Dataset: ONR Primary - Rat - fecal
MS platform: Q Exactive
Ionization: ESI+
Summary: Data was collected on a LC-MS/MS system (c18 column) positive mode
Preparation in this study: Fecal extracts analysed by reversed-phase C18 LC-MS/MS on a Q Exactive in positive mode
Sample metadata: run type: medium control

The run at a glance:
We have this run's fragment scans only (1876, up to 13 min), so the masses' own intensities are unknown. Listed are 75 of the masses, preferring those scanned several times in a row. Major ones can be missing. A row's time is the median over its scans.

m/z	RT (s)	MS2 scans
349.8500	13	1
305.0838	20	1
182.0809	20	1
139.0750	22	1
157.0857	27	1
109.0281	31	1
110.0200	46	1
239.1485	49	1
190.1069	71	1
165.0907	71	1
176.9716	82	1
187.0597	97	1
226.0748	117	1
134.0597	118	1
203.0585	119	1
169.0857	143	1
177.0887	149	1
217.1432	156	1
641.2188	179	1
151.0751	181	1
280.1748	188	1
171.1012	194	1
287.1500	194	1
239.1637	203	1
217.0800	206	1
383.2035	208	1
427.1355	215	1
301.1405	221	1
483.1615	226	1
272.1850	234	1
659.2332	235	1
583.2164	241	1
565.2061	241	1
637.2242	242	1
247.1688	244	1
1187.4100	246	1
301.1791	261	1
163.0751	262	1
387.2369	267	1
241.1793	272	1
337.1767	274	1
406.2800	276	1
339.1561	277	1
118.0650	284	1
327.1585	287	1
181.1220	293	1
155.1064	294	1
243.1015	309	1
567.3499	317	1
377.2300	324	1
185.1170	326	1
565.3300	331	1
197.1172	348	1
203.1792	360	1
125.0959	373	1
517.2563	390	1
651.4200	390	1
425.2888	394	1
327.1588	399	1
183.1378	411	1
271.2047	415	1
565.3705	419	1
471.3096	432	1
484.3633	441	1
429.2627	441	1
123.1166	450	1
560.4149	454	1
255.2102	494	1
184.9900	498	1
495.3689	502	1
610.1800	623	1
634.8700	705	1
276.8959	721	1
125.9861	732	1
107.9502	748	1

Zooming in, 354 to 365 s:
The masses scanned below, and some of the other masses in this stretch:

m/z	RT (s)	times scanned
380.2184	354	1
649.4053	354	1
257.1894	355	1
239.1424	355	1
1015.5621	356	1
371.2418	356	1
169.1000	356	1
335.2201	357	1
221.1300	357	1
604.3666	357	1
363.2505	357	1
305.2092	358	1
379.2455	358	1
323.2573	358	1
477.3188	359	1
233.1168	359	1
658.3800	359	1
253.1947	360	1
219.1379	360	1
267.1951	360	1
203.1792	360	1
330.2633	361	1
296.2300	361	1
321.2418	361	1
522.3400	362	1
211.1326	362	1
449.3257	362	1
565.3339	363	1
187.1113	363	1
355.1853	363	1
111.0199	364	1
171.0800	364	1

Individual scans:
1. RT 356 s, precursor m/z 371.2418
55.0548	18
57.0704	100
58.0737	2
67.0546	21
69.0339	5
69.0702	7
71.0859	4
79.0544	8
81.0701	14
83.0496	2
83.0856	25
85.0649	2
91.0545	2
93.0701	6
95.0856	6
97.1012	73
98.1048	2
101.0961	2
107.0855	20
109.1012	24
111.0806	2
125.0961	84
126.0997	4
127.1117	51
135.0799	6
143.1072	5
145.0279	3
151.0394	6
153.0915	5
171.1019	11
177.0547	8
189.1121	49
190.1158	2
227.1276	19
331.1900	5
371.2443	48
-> Best ion formula, uncertain: C20H35O6+. Estimated probability 0.88.
Peak formulas, by exact mass:
55.0548: C4H7+
57.0704: C4H9+
67.0546: C5H7+
69.0339: C4H5O+
69.0702: C5H9+
71.0859: C5H11+
79.0544: C6H7+
81.0701: C6H9+
83.0856: C6H11+
93.0701: C7H9+
95.0856: C7H11+
97.1012: C7H13+
107.0855: C8H11+
109.1012: C8H13+
125.0961: C8H13O+
127.1117: C8H15O+
135.0799: C9H11O+
143.1072: C8H15O2+
151.0394: C8H7O3+
153.0915: C9H13O2+
171.1019: C9H15O3+
177.0547: C10H9O3+
189.1121: C9H17O4+
227.1276: C12H19O4+
371.2443: precursor

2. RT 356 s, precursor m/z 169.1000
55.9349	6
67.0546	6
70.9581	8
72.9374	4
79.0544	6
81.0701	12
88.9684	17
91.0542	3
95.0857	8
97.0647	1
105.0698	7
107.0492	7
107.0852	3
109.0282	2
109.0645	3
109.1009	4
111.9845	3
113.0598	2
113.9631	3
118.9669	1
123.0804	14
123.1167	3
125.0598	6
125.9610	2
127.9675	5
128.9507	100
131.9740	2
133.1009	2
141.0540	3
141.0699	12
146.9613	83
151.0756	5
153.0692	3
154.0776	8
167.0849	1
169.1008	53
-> Neutral losses: C2H4 to 141.0699. Low-mass fragments fit 141.0699 C11H9+, 105.0698 C8H9+, 95.0857 C7H11+, 81.0701 C6H9+, 79.0544 C6H7+, 67.0546 C5H7+.

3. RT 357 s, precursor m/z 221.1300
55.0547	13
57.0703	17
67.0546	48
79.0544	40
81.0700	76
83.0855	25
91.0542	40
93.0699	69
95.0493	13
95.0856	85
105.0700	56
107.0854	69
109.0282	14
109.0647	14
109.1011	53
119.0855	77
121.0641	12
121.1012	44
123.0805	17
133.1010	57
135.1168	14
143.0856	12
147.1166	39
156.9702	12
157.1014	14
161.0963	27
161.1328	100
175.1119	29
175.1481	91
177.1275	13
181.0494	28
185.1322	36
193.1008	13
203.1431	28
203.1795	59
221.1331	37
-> Best ion formula, uncertain: C12H22KO+. This ion alone may not settle the call.

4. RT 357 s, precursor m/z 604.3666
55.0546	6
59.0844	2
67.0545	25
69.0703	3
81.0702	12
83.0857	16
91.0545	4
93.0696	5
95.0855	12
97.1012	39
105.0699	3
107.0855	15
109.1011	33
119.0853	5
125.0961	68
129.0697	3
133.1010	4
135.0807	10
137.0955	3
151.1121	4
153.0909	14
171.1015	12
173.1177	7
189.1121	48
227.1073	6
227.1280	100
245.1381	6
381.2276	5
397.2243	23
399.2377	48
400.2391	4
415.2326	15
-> Best ion formula, uncertain: C30H54NO11+.
Peak formulas, by exact mass:
55.0546: C4H7+
67.0545: C5H7+
81.0702: C6H9+
83.0857: C6H11+
93.0696: C7H9+
95.0855: C7H11+
97.1012: C7H13+
107.0855: C8H11+
109.1011: C8H13+
119.0853: C9H11+
125.0961: C8H13O+
135.0807: C9H11O+
151.1121: C10H15O+
153.0909: C9H13O2+
171.1015: C9H15O3+
173.1177: C9H17O3+
189.1121: C9H17O4+
227.1073: C15H15O2+
227.1280: C12H19O4+
245.1381: C12H21O5+
381.2276: C21H33O6+
399.2377: C21H35O7+
415.2326: C21H35O8+

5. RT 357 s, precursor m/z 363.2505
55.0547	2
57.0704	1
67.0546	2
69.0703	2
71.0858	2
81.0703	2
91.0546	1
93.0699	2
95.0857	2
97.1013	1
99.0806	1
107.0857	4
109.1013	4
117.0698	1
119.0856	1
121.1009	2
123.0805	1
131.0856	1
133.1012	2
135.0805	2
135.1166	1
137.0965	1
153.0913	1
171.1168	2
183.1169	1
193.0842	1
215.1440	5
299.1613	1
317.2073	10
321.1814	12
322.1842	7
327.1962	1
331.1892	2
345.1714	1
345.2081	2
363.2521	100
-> Best ion formula, uncertain: C20H36NaO4+. This ion alone may not settle the call.

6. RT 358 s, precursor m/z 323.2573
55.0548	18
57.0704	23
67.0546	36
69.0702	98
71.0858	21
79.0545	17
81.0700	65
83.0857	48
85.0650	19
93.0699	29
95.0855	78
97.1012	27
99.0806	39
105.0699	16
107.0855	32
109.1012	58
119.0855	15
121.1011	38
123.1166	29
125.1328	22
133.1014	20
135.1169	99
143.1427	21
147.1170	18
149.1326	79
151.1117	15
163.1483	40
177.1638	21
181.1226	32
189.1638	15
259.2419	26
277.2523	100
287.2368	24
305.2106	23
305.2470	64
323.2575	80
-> Likely formula C20H34O3 ([M+H]+, ion C20H35O3+). Estimated probability 0.86. Likely class: Prenol lipids.
Peak formulas, by exact mass:
55.0548: C4H7+
57.0704: C4H9+
67.0546: C5H7+
69.0702: C5H9+
71.0858: C5H11+
79.0545: C6H7+
81.0700: C6H9+
83.0857: C6H11+
85.0650: C5H9O+
93.0699: C7H9+
95.0855: C7H11+
97.1012: C7H13+
99.0806: C6H11O+
105.0699: C8H9+
107.0855: C8H11+
109.1012: C8H13+
119.0855: C9H11+
121.1011: C9H13+
123.1166: C9H15+
125.1328: C9H17+
133.1014: C10H13+
135.1169: C10H15+
143.1427: C9H19O+
147.1170: C11H15+
149.1326: C11H17+
151.1117: C10H15O+
163.1483: C12H19+
177.1638: C13H21+
181.1226: C11H17O2+
189.1638: C14H21+
259.2419: C19H31+ (CH2O2 + H2O lost)
277.2523: C19H33O+ (CH2O2 lost)
287.2368: C20H31O+ (2 H2O lost)
305.2470: C20H33O2+ (H2O lost)
323.2575: precursor
Chance of each structure for C20H34O3 [M+H]+:
Imbricatolic Acid, C=C1CCC2C(C)(C(=O)O)CCCC2(C)C1CCC(C)CCO: 0.13
other: 0.87

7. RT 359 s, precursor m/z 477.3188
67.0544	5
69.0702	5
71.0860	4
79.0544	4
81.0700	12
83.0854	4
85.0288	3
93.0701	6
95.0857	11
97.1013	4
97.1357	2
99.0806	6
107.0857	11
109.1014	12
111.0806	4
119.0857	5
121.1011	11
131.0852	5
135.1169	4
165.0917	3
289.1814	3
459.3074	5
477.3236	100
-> Best ion formula, uncertain: C28H45O6+. This scan alone may not settle the call. Estimated probability 0.79.
Peak formulas, by exact mass:
67.0544: C5H7+
69.0702: C5H9+
71.0860: C5H11+
79.0544: C6H7+
81.0700: C6H9+
83.0854: C6H11+
85.0288: C4H5O2+
93.0701: C7H9+
95.0857: C7H11+
97.1013: C7H13+
99.0806: C6H11O+
107.0857: C8H11+
109.1014: C8H13+
111.0806: C7H11O+
119.0857: C9H11+
121.1011: C9H13+
131.0852: C10H11+
135.1169: C10H15+
165.0917: C10H13O2+
477.3236: precursor

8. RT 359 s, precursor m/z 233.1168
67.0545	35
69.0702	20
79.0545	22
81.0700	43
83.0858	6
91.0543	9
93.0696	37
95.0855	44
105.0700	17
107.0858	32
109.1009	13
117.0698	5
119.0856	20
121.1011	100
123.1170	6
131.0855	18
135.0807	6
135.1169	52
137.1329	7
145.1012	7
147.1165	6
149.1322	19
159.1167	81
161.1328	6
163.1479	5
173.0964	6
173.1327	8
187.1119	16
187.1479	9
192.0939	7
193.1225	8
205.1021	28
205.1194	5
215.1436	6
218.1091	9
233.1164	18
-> Composition C14H17O3+; not identified further. Estimated probability 0.98.
Peak formulas, by exact mass:
67.0545: C5H7+
69.0702: C5H9+
79.0545: C6H7+
81.0700: C6H9+
83.0858: C6H11+
91.0543: C7H7+
93.0696: C7H9+
95.0855: C7H11+
105.0700: C8H9+
107.0858: C8H11+
109.1009: C8H13+
117.0698: C9H9+
119.0856: C9H11+
121.1011: C9H13+
131.0855: C10H11+
135.0807: C9H11O+ (C5H6O2 lost)
135.1169: C10H15+ (C4H2O3 lost)
145.1012: C11H13+ (C3H4O3 lost)
147.1165: C11H15+ (C3H2O3 lost)
149.1322: C11H17+ (C3O3 lost)
159.1167: C12H15+ (C2H2O3 lost)
161.1328: C12H17+ (C2O3 lost)
173.0964: C12H13O+ (C2H4O2 lost)
187.1119: C13H15O+ (CH2O2 lost)
233.1164: precursor

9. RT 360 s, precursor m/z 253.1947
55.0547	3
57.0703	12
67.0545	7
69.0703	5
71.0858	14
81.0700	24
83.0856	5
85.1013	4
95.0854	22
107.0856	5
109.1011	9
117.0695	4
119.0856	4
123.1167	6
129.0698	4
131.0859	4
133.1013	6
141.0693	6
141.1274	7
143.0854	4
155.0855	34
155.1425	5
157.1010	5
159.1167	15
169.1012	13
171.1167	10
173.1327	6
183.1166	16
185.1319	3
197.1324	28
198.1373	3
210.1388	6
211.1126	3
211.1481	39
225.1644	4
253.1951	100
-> Composition C19H25+; not identified further. Estimated probability 1.00.
Peak formulas, by exact mass:
55.0547: C4H7+
57.0703: C4H9+
67.0545: C5H7+
69.0703: C5H9+
71.0858: C5H11+
81.0700: C6H9+
83.0856: C6H11+
85.1013: C6H13+
95.0854: C7H11+
107.0856: C8H11+
109.1011: C8H13+
117.0695: C9H9+
119.0856: C9H11+
123.1167: C9H15+
129.0698: C10H9+
131.0859: C10H11+
133.1013: C10H13+
141.0693: C11H9+
143.0854: C11H11+
155.0855: C12H11+ (C7H14 lost)
157.1010: C12H13+ (C7H12 lost)
159.1167: C12H15+ (C7H10 lost)
169.1012: C13H13+ (C6H12 lost)
171.1167: C13H15+ (C6H10 lost)
173.1327: C13H17+ (C6H8 lost)
183.1166: C14H15+ (C5H10 lost)
185.1319: C14H17+ (C5H8 lost)
197.1324: C15H17+ (C4H8 lost)
211.1481: C16H19+ (C3H6 lost)
225.1644: C17H21+ (C2H4 lost)
253.1951: precursor

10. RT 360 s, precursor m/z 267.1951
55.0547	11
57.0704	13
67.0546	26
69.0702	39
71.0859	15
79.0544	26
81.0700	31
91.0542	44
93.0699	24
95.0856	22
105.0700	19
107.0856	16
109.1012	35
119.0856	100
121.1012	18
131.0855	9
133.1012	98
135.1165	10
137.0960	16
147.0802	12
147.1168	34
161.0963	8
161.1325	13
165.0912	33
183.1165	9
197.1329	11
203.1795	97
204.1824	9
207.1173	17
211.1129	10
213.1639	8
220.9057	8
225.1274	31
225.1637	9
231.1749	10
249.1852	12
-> Composition C16H27O3+; not identified further. Estimated probability 0.99.
Peak formulas, by exact mass:
55.0547: C4H7+
57.0704: C4H9+
67.0546: C5H7+
69.0702: C5H9+
71.0859: C5H11+
79.0544: C6H7+
81.0700: C6H9+
91.0542: C7H7+
93.0699: C7H9+
95.0856: C7H11+
105.0700: C8H9+
107.0856: C8H11+
109.1012: C8H13+
119.0856: C9H11+
121.1012: C9H13+
131.0855: C10H11+
133.1012: C10H13+
135.1165: C10H15+
137.0960: C9H13O+
147.1168: C11H15+
161.1325: C12H17+
165.0912: C10H13O2+
183.1165: C14H15+
197.1329: C15H17+
203.1795: C15H23+ (CH2O2 + H2O lost)
213.1639: C16H21+ (3 H2O lost)
231.1749: C16H23O+ (2 H2O lost)
249.1852: C16H25O2+ (H2O lost)

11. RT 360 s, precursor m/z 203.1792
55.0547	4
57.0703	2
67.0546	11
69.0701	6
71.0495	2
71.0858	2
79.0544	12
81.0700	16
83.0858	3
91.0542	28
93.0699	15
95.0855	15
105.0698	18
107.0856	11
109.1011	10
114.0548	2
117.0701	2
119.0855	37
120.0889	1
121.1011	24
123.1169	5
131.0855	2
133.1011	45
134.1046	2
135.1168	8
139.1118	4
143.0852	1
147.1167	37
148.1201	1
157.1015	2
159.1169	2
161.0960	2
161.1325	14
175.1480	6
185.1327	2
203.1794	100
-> Composition C15H23+; not identified further. Estimated probability 1.00.
Peak formulas, by exact mass:
55.0547: C4H7+
57.0703: C4H9+
67.0546: C5H7+
69.0701: C5H9+
79.0544: C6H7+
81.0700: C6H9+
83.0858: C6H11+
91.0542: C7H7+
93.0699: C7H9+
95.0855: C7H11+
105.0698: C8H9+ (C7H14 lost)
107.0856: C8H11+ (C7H12 lost)
109.1011: C8H13+ (C7H10 lost)
119.0855: C9H11+ (C6H12 lost)
121.1011: C9H13+ (C6H10 lost)
123.1169: C9H15+ (C6H8 lost)
131.0855: C10H11+ (C5H12 lost)
133.1011: C10H13+ (C5H10 lost)
135.1168: C10H15+ (C5H8 lost)
147.1167: C11H15+ (C4H8 lost)
159.1169: C12H15+ (C3H8 lost)
161.1325: C12H17+ (C3H6 lost)
175.1480: C13H19+ (C2H4 lost)
203.1794: precursor

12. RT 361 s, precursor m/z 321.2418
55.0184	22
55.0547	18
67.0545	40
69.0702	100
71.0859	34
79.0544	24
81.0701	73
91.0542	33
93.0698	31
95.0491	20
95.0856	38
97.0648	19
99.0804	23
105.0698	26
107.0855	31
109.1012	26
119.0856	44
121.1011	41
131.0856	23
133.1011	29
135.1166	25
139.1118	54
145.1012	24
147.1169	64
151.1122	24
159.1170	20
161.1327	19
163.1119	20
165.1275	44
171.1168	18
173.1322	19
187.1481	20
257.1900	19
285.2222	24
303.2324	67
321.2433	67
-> Likely formula C20H32O3 ([M+H]+, ion C20H33O3+). Estimated probability 0.79.
Peak formulas, by exact mass:
55.0184: C3H3O+
55.0547: C4H7+
67.0545: C5H7+
69.0702: C5H9+
71.0859: C5H11+
79.0544: C6H7+
81.0701: C6H9+
91.0542: C7H7+
93.0698: C7H9+
95.0491: C6H7O+
95.0856: C7H11+
97.0648: C6H9O+
99.0804: C6H11O+
105.0698: C8H9+
107.0855: C8H11+
109.1012: C8H13+
119.0856: C9H11+
121.1011: C9H13+
131.0856: C10H11+
133.1011: C10H13+
135.1166: C10H15+
139.1118: C9H15O+
145.1012: C11H13+
147.1169: C11H15+
151.1122: C10H15O+
159.1170: C12H15+
161.1327: C12H17+
163.1119: C11H15O+
165.1275: C11H17O+
171.1168: C13H15+
173.1322: C13H17+
187.1481: C14H19+
257.1900: C18H25O+
303.2324: C20H31O2+ (H2O lost)
321.2433: precursor

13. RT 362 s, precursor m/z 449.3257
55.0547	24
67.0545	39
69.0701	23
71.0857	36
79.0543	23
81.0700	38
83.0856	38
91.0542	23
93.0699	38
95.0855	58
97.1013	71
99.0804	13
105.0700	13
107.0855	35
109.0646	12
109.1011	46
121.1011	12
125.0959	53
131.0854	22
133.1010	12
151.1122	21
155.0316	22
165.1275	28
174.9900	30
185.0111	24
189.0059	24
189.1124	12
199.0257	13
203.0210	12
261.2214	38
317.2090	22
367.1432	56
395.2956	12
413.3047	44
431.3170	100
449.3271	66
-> Best ion formula, uncertain: C27H45O5+. Estimated probability 0.53.
Peak formulas, by exact mass:
55.0547: C4H7+
67.0545: C5H7+
69.0701: C5H9+
71.0857: C5H11+
79.0543: C6H7+
81.0700: C6H9+
83.0856: C6H11+
91.0542: C7H7+
93.0699: C7H9+
95.0855: C7H11+
97.1013: C7H13+
99.0804: C6H11O+
105.0700: C8H9+
107.0855: C8H11+
109.0646: C7H9O+
109.1011: C8H13+
121.1011: C9H13+
125.0959: C8H13O+
131.0854: C10H11+
133.1010: C10H13+
151.1122: C10H15O+
165.1275: C11H17O+
189.1124: C9H17O4+
261.2214: C18H29O+
413.3047: C27H41O3+ (2 H2O lost)
449.3271: precursor

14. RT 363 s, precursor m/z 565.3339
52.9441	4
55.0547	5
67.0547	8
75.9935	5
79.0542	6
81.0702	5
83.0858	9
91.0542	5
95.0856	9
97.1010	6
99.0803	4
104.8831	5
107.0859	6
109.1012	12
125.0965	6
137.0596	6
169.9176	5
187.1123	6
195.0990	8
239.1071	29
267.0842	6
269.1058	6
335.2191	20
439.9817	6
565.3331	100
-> Best ion formula, uncertain: C29H50NaO9+.
Peak formulas, by exact mass:
55.0547: C4H7+
67.0547: C5H7+
79.0542: C6H7+
81.0702: C6H9+
83.0858: C6H11+
91.0542: C7H7+
95.0856: C7H11+
97.1010: C7H13+
99.0803: C6H11O+
107.0859: C8H11+
109.1012: C8H13+
125.0965: C8H13O+
137.0596: C8H9O2+
187.1123: C13H15O+
195.0990: C9H16NaO3+
239.1071: C16H15O2+
267.0842: C11H16NaO6+
335.2191: C18H32NaO4+
565.3331: precursor

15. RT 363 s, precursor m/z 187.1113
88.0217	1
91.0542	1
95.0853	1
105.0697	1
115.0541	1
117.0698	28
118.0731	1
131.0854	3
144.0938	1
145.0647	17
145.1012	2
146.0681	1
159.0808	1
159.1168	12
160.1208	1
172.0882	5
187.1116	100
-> Composition C13H15O+; not identified further. Estimated probability 1.00.
Peak formulas, by exact mass:
117.0698: C9H9+ (C4H6O lost)
131.0854: C10H11+ (C3H4O lost)
145.0647: C10H9O+ (C3H6 lost)
145.1012: C11H13+ (C2H2O lost)
159.1168: C12H15+ (CO lost)
172.0882: C12H12O+•
187.1116: precursor

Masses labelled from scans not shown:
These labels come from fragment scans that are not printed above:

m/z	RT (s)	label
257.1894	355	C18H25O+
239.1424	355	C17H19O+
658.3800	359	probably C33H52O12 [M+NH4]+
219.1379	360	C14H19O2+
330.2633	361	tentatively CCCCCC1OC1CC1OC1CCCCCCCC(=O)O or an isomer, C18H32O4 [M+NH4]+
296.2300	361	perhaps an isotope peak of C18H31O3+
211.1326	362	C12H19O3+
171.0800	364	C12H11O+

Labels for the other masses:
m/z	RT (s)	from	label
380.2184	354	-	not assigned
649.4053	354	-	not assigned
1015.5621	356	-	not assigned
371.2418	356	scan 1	tentatively C20H35O6+
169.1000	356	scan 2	not assigned
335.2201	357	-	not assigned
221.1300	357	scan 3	tentatively C12H22KO+
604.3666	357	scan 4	tentatively C30H54NO11+
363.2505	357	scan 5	tentatively C20H36NaO4+
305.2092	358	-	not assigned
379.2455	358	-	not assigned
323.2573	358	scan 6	probably C20H34O3 [M+H]+
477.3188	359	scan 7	tentatively C28H45O6+
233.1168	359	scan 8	C14H17O3+
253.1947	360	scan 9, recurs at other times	C19H25+ (perhaps background, or a peak's tail)
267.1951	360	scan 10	C16H27O3+
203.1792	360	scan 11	C15H23+
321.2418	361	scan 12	probably C20H32O3 [M+H]+
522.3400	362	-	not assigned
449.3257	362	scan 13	tentatively C27H45O5+
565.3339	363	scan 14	tentatively C29H50NaO9+
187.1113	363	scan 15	C13H15O+
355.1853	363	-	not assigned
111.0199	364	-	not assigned